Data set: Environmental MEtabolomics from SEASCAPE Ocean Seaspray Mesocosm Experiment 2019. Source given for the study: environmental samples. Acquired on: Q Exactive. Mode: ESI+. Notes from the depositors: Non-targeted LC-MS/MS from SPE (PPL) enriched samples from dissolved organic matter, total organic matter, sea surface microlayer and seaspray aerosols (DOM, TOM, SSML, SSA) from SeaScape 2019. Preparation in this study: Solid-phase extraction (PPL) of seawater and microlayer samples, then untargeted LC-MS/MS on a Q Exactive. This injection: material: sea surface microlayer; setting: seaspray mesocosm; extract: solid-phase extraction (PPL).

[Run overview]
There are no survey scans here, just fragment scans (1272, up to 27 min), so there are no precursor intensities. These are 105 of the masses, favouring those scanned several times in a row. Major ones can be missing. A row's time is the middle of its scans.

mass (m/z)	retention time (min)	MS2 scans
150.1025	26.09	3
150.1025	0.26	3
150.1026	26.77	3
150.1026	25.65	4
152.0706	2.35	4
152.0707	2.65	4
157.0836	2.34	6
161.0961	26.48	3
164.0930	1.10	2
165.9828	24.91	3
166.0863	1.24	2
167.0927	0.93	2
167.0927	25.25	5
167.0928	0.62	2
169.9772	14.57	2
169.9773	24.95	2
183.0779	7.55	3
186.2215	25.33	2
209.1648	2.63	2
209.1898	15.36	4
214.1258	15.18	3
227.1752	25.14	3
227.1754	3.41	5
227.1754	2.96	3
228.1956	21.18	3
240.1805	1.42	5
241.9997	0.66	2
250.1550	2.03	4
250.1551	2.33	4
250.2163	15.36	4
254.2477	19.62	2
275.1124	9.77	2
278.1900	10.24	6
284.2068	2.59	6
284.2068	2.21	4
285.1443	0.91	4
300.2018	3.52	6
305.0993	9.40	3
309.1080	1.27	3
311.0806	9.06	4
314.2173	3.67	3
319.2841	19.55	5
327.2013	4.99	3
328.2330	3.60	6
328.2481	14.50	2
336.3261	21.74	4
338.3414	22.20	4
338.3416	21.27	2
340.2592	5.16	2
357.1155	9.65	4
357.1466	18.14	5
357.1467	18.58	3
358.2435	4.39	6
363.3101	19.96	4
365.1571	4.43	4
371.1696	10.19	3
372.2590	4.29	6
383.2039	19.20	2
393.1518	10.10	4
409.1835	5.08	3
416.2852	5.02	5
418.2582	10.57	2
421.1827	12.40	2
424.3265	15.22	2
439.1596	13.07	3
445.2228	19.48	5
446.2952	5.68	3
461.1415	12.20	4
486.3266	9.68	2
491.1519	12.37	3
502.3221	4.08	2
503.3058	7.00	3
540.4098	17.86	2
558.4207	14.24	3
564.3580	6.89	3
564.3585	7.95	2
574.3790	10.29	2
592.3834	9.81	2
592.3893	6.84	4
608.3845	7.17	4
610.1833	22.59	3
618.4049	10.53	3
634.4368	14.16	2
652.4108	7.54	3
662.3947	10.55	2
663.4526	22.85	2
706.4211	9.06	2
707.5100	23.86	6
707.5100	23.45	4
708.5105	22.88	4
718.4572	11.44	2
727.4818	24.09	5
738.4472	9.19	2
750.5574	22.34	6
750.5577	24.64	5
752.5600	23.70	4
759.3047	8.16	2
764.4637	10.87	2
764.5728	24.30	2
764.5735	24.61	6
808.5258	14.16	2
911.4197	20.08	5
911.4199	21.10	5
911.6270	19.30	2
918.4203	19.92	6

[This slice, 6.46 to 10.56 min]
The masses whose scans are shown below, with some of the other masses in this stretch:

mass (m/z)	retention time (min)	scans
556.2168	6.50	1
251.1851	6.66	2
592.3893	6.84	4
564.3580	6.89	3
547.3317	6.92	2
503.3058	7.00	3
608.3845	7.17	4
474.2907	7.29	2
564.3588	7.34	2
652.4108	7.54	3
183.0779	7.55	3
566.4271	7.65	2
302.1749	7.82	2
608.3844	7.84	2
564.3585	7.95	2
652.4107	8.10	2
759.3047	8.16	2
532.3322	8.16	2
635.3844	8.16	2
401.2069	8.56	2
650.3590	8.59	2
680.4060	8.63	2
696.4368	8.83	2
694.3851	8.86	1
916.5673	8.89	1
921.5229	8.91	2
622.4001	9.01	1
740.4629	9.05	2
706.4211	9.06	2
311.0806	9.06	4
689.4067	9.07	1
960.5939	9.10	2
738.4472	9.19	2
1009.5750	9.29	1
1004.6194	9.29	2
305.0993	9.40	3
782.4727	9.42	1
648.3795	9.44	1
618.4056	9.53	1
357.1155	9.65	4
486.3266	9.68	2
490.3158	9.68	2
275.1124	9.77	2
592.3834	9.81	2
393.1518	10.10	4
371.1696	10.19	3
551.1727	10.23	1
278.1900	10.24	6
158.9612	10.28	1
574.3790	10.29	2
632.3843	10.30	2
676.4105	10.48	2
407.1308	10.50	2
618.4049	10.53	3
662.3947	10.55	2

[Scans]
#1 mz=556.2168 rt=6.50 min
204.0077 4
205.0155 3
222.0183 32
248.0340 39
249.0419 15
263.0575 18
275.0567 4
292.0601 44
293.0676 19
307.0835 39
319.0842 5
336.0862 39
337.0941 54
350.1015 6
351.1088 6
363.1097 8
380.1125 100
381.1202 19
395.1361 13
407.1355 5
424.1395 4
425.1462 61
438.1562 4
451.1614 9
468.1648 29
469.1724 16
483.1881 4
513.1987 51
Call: Ranked ion formulas (unconfirmed): C29H34NO10+, score 0.64. Assuming C29H34NO10+: assigned product ions: 468.1648 C25H26NO8+, 380.1125 C21H18NO6+, 350.1015 C20H16NO5+, 336.0862 C19H14NO5+, 292.0601 C17H10NO4+. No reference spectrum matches.

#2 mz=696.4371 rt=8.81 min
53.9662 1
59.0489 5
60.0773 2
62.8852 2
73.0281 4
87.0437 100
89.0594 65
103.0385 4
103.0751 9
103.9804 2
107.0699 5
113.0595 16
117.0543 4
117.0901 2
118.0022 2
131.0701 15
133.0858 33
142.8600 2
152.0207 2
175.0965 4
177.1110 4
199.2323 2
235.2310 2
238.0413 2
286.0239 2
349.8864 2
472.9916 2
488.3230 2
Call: Tentatively HO-PEG15-OH, OCCOCCOCCOCCOCCOCCOCCOCCOCCOCCOCCOCCOCCOCCOCCO (C30H62O16, [M+NH4]+).
Possible structures for C30H62O16 [M+NH4]+ (probability):
  HO-PEG15-OH, OCCOCCOCCOCCOCCOCCOCCOCCOCCOCCOCCOCCOCCOCCOCCO, p=53%
  COC(COCCOCCOCCOCCOCCOCCOCCOCCOCCOCCOCCOCCOCCO)OC (in silico), p=3%
  none of these, p=44%
Peak assignments:
  m/z 175.0965 C8H15O4+
  m/z 133.0858 C6H13O3+
  m/z 131.0701 C6H11O3+
  m/z 117.0543 C5H9O3+
  m/z 113.0595 C6H9O2+
  m/z 107.0699 C4H11O3+
  m/z 103.0751 C5H11O2+
  m/z 89.0594 C4H9O2+
  m/z 87.0437 C4H7O2+
  m/z 59.0489 C3H7O+

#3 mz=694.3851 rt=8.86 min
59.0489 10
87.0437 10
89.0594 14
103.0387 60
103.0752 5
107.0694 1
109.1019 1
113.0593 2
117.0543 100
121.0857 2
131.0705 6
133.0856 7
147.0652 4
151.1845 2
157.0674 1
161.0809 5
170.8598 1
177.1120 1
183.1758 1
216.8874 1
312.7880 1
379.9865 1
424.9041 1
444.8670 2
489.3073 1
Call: Tentatively COC(=O)COCCOCCOCCOCCOCCOCCOCCOCCOCCOCCOCCOCCOCC(=O)O (C29H56O17, [M+NH4]+).
Possible structures for C29H56O17 [M+NH4]+ (probability):
  COC(=O)COCCOCCOCCOCCOCCOCCOCCOCCOCCOCCOCCOCCOCC(=O)O, p=61%
  none of these, p=39%
Peak assignments:
  m/z 161.0809 C7H13O4+
  m/z 133.0856 C6H13O3+
  m/z 131.0705 C6H11O3+
  m/z 117.0543 C5H9O3+
  m/z 103.0752 C5H11O2+
  m/z 103.0387 C4H7O3+
  m/z 89.0594 C4H9O2+
  m/z 87.0437 C4H7O2+
  m/z 59.0489 C3H7O+

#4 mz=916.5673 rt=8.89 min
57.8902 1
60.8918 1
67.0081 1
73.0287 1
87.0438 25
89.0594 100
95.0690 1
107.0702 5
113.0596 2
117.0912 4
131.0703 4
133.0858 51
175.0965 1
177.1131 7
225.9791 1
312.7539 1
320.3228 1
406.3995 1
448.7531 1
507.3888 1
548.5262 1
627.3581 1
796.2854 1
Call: [M+NH4]+ of C40H82O21, probably OCCOCCOCCOCCOCCOCCOCCOCCOCCOCCOCCOCCOCCOCCOCCOCCOCCOCCOCCOCCO. Likely class: Organooxygen compounds.
Possible structures for C40H82O21 [M+NH4]+ (probability):
  OCCOCCOCCOCCOCCOCCOCCOCCOCCOCCOCCOCCOCCOCCOCCOCCOCCOCCOCCOCCO, p=77%
  none of these, p=23%
Peak assignments:
  m/z 133.0858 C6H13O3+
  m/z 131.0703 C6H11O3+
  m/z 107.0702 C4H11O3+
  m/z 89.0594 C4H9O2+
  m/z 87.0438 C4H7O2+

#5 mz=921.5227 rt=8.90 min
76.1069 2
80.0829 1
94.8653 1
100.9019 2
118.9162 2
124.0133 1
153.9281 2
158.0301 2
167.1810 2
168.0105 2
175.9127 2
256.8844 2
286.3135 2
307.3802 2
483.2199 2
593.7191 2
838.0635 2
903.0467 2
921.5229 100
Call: Appears at about the same time as scan 4, and together they fit one molecule, C40H82O21, as [M+NH4]+ there and [M+Na]+ here. The ion is then C40H82NaO21+.

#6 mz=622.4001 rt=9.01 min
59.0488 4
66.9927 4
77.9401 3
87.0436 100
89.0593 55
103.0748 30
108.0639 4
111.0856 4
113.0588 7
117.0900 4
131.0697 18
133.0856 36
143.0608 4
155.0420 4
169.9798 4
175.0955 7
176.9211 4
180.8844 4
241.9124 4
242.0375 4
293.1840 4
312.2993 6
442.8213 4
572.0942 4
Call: Fragments with one fitting formula: 133.0856 C6H13O3+, 131.0697 C6H11O3+, 103.0748 C5H11O2+, 89.0593 C4H9O2+, 87.0436 C4H7O2+. Commonly read as 133.0856 (polyethylene glycol unit), 89.0593 (polyethylene glycol unit), though other structures fit. No confident formula. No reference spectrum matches.

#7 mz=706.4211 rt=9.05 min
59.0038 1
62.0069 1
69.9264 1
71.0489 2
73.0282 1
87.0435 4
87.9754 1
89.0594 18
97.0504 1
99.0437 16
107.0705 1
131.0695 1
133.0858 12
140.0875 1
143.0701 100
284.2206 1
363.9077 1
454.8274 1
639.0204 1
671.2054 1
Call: Ion C31H64NO16+, likely [M+NH4]+ of C31H60O16; structure open.
Possible structures for C31H60O16 [M+NH4]+ (probability):
  C=CC(=O)OCCOCCOCCOCCOCCOCCOCCOCCOCCOCCOCCOCCOCCOCCO, p=15%
  CC(=O)CCC(=O)OCCOCCOCCOCCOCCOCCOCCOCCOCCOCCOCCOCCOCCO (in silico), p=8%
  none of these, p=77%
Peak assignments:
  m/z 143.0701 C7H11O3+
  m/z 133.0858 C6H13O3+
  m/z 99.0437 C5H7O2+
  m/z 89.0594 C4H9O2+

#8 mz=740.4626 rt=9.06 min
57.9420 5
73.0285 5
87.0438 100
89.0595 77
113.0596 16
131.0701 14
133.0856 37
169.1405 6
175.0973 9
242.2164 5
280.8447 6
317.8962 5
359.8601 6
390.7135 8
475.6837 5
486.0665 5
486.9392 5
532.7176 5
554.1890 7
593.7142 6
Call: Tentatively HO-PEG16-OH, OCCOCCOCCOCCOCCOCCOCCOCCOCCOCCOCCOCCOCCOCCOCCOCCO (C32H66O17, [M+NH4]+).
Possible structures for C32H66O17 [M+NH4]+ (probability):
  HO-PEG16-OH, OCCOCCOCCOCCOCCOCCOCCOCCOCCOCCOCCOCCOCCOCCOCCOCCO, p=58%
  CCOC(O)COCCOCCOCCOCCOCCOCCOCCOCCOCCOCCOCCOCCOCCOCCO, p=5%
  none of these, p=37%
Peak assignments:
  m/z 133.0856 C6H13O3+
  m/z 131.0701 C6H11O3+
  m/z 113.0596 C6H9O2+
  m/z 89.0595 C4H9O2+
  m/z 87.0438 C4H7O2+
  m/z 73.0285 C3H5O2+

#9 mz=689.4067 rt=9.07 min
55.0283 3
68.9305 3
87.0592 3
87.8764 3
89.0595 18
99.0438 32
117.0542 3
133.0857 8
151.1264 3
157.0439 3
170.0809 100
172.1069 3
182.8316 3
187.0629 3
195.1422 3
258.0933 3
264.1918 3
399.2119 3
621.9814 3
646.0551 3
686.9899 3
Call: Ion formula probably C30H61N2O15+. Another ion of the same compound would help confirm this.
Peak assignments:
  m/z 170.0809 C8H12NO3+
  m/z 133.0857 C6H13O3+
  m/z 99.0438 C5H7O2+
  m/z 89.0595 C4H9O2+

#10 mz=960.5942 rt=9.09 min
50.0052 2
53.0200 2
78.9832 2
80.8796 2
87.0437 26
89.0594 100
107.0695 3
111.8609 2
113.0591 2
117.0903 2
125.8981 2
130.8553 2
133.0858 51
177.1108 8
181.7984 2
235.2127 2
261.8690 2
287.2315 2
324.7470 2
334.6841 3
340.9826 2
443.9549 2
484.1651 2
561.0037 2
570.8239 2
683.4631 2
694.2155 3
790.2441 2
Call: [M+NH4]+ of C42H86O22, probably OCCOCCOCCOCCOCCOCCOCCOCCOCCOCCOCCOCCOCCOCCOCCOCCOCCOCCOCCOCCOCCO.
Possible structures for C42H86O22 [M+NH4]+ (probability):
  OCCOCCOCCOCCOCCOCCOCCOCCOCCOCCOCCOCCOCCOCCOCCOCCOCCOCCOCCOCCOCCO, p=76%
  none of these, p=24%
Peak assignments:
  m/z 177.1108 C8H17O4+
  m/z 133.0858 C6H13O3+
  m/z 89.0594 C4H9O2+
  m/z 87.0437 C4H7O2+

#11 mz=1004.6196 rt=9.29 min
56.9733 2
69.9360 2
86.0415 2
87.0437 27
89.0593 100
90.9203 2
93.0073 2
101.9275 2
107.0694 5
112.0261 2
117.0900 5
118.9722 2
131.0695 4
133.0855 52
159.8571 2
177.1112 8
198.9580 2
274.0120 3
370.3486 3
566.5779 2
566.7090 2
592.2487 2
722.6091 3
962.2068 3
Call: [M+NH4]+ of C44H90O23, probably OCCOCCOCCOCCOCCOCCOCCOCCOCCOCCOCCOCCOCCOCCOCCOCCOCCOCCOCCOCCOCCOCCO.
Possible structures for C44H90O23 [M+NH4]+ (probability):
  OCCOCCOCCOCCOCCOCCOCCOCCOCCOCCOCCOCCOCCOCCOCCOCCOCCOCCOCCOCCOCCOCCO, p=74%
  none of these, p=26%
Peak assignments:
  m/z 177.1112 C8H17O4+
  m/z 133.0855 C6H13O3+
  m/z 131.0695 C6H11O3+
  m/z 117.0900 C6H13O2+
  m/z 107.0694 C4H11O3+
  m/z 89.0593 C4H9O2+
  m/z 87.0437 C4H7O2+

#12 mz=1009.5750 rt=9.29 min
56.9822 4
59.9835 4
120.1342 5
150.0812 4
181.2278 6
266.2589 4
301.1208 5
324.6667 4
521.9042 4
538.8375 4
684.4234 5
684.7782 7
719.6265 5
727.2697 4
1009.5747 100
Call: Elutes with scan 11, and together they fit one molecule, C44H90O23, as [M+NH4]+ there and [M+Na]+ here. The ion is then C44H90NaO23+.

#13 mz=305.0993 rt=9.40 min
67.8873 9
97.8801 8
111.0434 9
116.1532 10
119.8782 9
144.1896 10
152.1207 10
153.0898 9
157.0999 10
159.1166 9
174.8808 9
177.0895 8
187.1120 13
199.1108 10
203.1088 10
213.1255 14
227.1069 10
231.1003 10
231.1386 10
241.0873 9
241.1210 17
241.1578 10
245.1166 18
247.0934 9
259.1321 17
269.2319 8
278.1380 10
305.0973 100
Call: Ion formula probably C14H18NaO6+. A better scan would help confirm this.

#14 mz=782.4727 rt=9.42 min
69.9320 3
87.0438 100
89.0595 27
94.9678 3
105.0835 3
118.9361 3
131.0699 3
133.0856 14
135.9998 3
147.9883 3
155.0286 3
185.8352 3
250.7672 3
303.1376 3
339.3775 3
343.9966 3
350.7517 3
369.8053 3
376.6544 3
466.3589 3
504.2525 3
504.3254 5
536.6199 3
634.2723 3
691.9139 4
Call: Fragments with one fitting formula: 133.0856 C6H13O3+, 89.0595 C4H9O2+, 87.0438 C4H7O2+. Commonly read as 89.0595 (polyethylene glycol unit), though other structures fit. No confident formula. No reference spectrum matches.

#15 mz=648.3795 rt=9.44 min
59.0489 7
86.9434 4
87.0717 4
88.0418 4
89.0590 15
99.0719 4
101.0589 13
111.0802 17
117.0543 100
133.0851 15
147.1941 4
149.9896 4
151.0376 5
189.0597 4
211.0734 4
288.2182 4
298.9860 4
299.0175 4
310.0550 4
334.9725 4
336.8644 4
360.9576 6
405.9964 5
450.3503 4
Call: Ion formula probably C28H58NO15+. The call may need more than this one scan.
Possible structures for C28H54O15 [M+NH4]+ (probability):
  CCOC(=O)CCOCCOCCOCCOCCOCCOCCOCCOCCOCCOCCOCC(=O)OC, p=7%
  COC(=O)CCOCCOCCOCCOCCOCCOCCOCCOCCOCCOCCOCCC(=O)OC, p=5%
  COC(=O)COCCOCCOCCOCCOCCOCCOCCOCCOCCOCCOCCOCC1CO1 (in silico), p=4%
  CCOC(=O)CCOCCOCCOCCOCCOCCOCCOCCOCCOCCOCCOCCC(=O)O, p=3%
  none of these, p=81%
Peak assignments:
  m/z 133.0851 C6H13O3+
  m/z 117.0543 C5H9O3+
  m/z 111.0802 C7H11O+
  m/z 101.0589 C5H9O2+
  m/z 89.0590 C4H9O2+
  m/z 59.0489 C3H7O+

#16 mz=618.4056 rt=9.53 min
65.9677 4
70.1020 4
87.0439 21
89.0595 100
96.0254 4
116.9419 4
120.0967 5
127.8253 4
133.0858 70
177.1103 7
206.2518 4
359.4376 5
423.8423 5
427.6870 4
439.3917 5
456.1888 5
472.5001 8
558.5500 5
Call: Fragments with one fitting formula: 133.0858 C6H13O3+, 89.0595 C4H9O2+, 87.0439 C4H7O2+. Commonly read as 133.0858 (polyethylene glycol unit), 89.0595 (polyethylene glycol unit), though other structures fit. No confident formula. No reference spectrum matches.

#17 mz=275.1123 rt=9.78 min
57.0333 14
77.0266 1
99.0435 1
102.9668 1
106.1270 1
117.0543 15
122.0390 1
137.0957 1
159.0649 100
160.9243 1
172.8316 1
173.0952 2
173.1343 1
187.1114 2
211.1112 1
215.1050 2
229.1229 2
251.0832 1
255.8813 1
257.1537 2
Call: Ion formula probably C12H19O7+.
Possible structures for C12H18O7 [M+H]+ (probability):
  2,3-diacetyloxypropyl 4-oxopentanoate, CC(=O)CCC(=O)OCC(COC(C)=O)OC(C)=O, p=9%
  CC(=O)CCC(=O)OC(COC(C)=O)COC(C)=O (in silico), p=8%
  none of these, p=83%
Peak assignments:
  m/z 159.0649 C7H11O4+
  m/z 117.0543 C5H9O3+
  m/z 57.0333 C3H5O+

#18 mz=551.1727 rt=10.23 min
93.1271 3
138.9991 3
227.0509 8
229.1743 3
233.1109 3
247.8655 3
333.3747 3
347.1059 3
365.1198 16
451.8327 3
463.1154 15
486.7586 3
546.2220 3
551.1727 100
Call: Composition C24H32NaO13+; not identified further. A better scan would help confirm this.

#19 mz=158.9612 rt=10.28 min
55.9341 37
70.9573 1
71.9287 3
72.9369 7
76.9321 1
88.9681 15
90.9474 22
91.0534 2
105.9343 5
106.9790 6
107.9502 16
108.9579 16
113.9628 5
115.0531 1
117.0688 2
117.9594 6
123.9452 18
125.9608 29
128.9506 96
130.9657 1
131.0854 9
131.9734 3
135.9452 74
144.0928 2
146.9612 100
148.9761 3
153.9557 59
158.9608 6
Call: Reads as inorganic or metal-containing ion.

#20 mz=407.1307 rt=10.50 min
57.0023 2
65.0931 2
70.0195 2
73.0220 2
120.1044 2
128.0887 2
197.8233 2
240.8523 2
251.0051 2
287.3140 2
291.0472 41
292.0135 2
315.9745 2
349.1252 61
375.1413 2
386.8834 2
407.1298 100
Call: Ion formula probably C18H24NaO9+. A better scan would help confirm this.
Peak assignments:
  m/z 407.1298 precursor
  m/z 349.1252 C16H22NaO7+
  m/z 291.0472 C12H12NaO7+

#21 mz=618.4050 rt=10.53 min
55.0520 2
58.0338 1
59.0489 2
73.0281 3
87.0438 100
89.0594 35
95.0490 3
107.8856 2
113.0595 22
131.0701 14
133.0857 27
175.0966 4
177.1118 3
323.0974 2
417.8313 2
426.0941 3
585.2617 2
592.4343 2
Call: Ion C28H60NO13+, likely [M+NH4]+ of C28H56O13; structure open.
Possible structures for C28H56O13 [M+NH4]+ (probability):
  CCCCOCCOCCOCCOCCOCCOCCOCCOCCOCCOCCOCCOC(C)=O, p=21%
  CCCCOCCOCCOCCOCCOCCOCCOCCOCCOCCOCCOCCC(=O)OC, p=4%
  none of these, p=75%
Peak assignments:
  m/z 133.0857 C6H13O3+
  m/z 131.0701 C6H11O3+
  m/z 113.0595 C6H9O2+
  m/z 89.0594 C4H9O2+
  m/z 87.0438 C4H7O2+

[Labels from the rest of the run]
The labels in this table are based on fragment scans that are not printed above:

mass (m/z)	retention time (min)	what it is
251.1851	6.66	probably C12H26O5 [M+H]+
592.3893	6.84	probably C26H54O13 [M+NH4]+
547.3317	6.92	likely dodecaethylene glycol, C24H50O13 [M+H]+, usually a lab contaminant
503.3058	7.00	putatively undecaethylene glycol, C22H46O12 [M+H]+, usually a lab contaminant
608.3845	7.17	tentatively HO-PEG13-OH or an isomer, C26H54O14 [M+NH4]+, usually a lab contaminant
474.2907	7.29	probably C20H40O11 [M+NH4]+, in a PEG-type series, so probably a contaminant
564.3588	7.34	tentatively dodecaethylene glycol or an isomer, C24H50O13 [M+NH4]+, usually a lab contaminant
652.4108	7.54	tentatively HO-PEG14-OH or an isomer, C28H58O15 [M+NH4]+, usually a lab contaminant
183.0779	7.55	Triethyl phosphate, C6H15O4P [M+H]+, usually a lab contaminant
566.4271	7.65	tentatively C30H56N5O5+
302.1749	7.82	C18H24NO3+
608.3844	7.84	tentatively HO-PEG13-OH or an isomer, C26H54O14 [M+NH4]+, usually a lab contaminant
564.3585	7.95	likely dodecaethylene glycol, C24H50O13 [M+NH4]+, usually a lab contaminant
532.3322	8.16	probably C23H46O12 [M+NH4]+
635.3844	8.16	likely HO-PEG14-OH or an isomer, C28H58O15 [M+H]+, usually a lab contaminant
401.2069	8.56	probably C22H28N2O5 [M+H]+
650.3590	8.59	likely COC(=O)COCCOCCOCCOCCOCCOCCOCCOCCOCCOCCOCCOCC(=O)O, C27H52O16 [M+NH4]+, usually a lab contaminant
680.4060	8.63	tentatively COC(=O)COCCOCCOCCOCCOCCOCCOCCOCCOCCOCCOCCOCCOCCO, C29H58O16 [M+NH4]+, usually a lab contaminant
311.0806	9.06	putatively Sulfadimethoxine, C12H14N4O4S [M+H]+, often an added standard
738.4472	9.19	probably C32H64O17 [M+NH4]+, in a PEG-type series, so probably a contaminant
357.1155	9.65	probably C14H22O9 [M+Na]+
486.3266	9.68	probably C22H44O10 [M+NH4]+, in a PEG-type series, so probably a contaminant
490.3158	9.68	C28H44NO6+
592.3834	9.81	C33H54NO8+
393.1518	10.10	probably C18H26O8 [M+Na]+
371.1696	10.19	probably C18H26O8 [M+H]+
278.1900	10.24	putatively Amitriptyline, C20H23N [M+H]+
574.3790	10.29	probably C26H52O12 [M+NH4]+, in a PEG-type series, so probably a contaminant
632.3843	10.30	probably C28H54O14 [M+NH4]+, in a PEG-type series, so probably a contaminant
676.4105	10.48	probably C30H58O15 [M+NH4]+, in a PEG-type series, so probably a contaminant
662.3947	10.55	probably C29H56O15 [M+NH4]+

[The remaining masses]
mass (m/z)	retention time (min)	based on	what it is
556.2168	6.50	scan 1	unlabelled
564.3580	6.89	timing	probably [M+NH4]+ of the molecule that gives 547.3317 (likely dodecaethylene glycol), usually a lab contaminant
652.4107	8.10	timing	probably [M+NH4]+ of the molecule that gives 635.3844 (likely HO-PEG14-OH or an isomer), usually a lab contaminant
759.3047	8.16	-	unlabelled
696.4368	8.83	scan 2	tentatively HO-PEG15-OH, C30H62O16 [M+NH4]+, usually a lab contaminant
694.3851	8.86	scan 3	tentatively COC(=O)COCCOCCOCCOCCOCCOCCOCCOCCOCCOCCOCCOCCOCC(=O)O, C29H56O17 [M+NH4]+, usually a lab contaminant
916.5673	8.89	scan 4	likely OCCOCCOCCOCCOCCOCCOCCOCCOCCOCCOCCOCCOCCOCCOCCOCCOCCOCCOCCOCCO, C40H82O21 [M+NH4]+, usually a lab contaminant
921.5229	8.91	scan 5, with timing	probably [M+Na]+ of the molecule that gives 916.5673 (C40H82O21), usually a lab contaminant
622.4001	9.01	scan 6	unlabelled
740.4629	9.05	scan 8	tentatively HO-PEG16-OH, C32H66O17 [M+NH4]+, usually a lab contaminant
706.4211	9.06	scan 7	probably C31H60O16 [M+NH4]+
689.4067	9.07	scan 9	tentatively C30H61N2O15+
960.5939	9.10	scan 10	likely OCCOCCOCCOCCOCCOCCOCCOCCOCCOCCOCCOCCOCCOCCOCCOCCOCCOCCOCCOCCOCCO, C42H86O22 [M+NH4]+, usually a lab contaminant
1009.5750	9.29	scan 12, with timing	probably [M+Na]+ of the molecule that gives 1004.6194 (C44H90O23), usually a lab contaminant
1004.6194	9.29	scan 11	likely OCCOCCOCCOCCOCCOCCOCCOCCOCCOCCOCCOCCOCCOCCOCCOCCOCCOCCOCCOCCOCCOCCO, C44H90O23 [M+NH4]+, usually a lab contaminant
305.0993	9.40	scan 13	tentatively C14H18NaO6+
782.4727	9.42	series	likely a PEG-type polymer or detergent, in a series with steps of C2H4O
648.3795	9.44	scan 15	tentatively C28H58NO15+
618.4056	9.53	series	likely a PEG-type polymer or detergent, in a series with steps of C2H4O
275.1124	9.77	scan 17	tentatively C12H19O7+
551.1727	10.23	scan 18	probably C24H32NaO13+
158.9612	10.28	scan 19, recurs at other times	probably an inorganic or metal-containing ion (perhaps background, or a peak's tail)
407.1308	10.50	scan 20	tentatively C18H24NaO9+
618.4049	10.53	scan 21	probably C28H56O13 [M+NH4]+, in a PEG-type series, so probably a contaminant

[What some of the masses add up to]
- At 6.92 min, 2 masses probably come from one molecule, likely dodecaethylene glycol (C24H50O13), usually a lab contaminant: 547.3317 [M+H]+ and 564.3580 [M+NH4]+.
- At 8.16 min, 2 masses probably come from one molecule, likely HO-PEG14-OH or an isomer (C28H58O15), usually a lab contaminant: 635.3844 [M+H]+ and 652.4107 [M+NH4]+.
- At 8.89 min, 2 masses probably come from one molecule, likely OCCOCCOCCOCCOCCOCCOCCOCCOCCOCCOCCOCCOCCOCCOCCOCCOCCOCCOCCOCCO (C40H82O21), usually a lab contaminant: 916.5673 [M+NH4]+ and 921.5229 [M+Na]+.
- At 9.29 min, 2 masses probably come from one molecule, likely OCCOCCOCCOCCOCCOCCOCCOCCOCCOCCOCCOCCOCCOCCOCCOCCOCCOCCOCCOCCOCCOCCO (C44H90O23), usually a lab contaminant: 1004.6194 [M+NH4]+ and 1009.5750 [M+Na]+.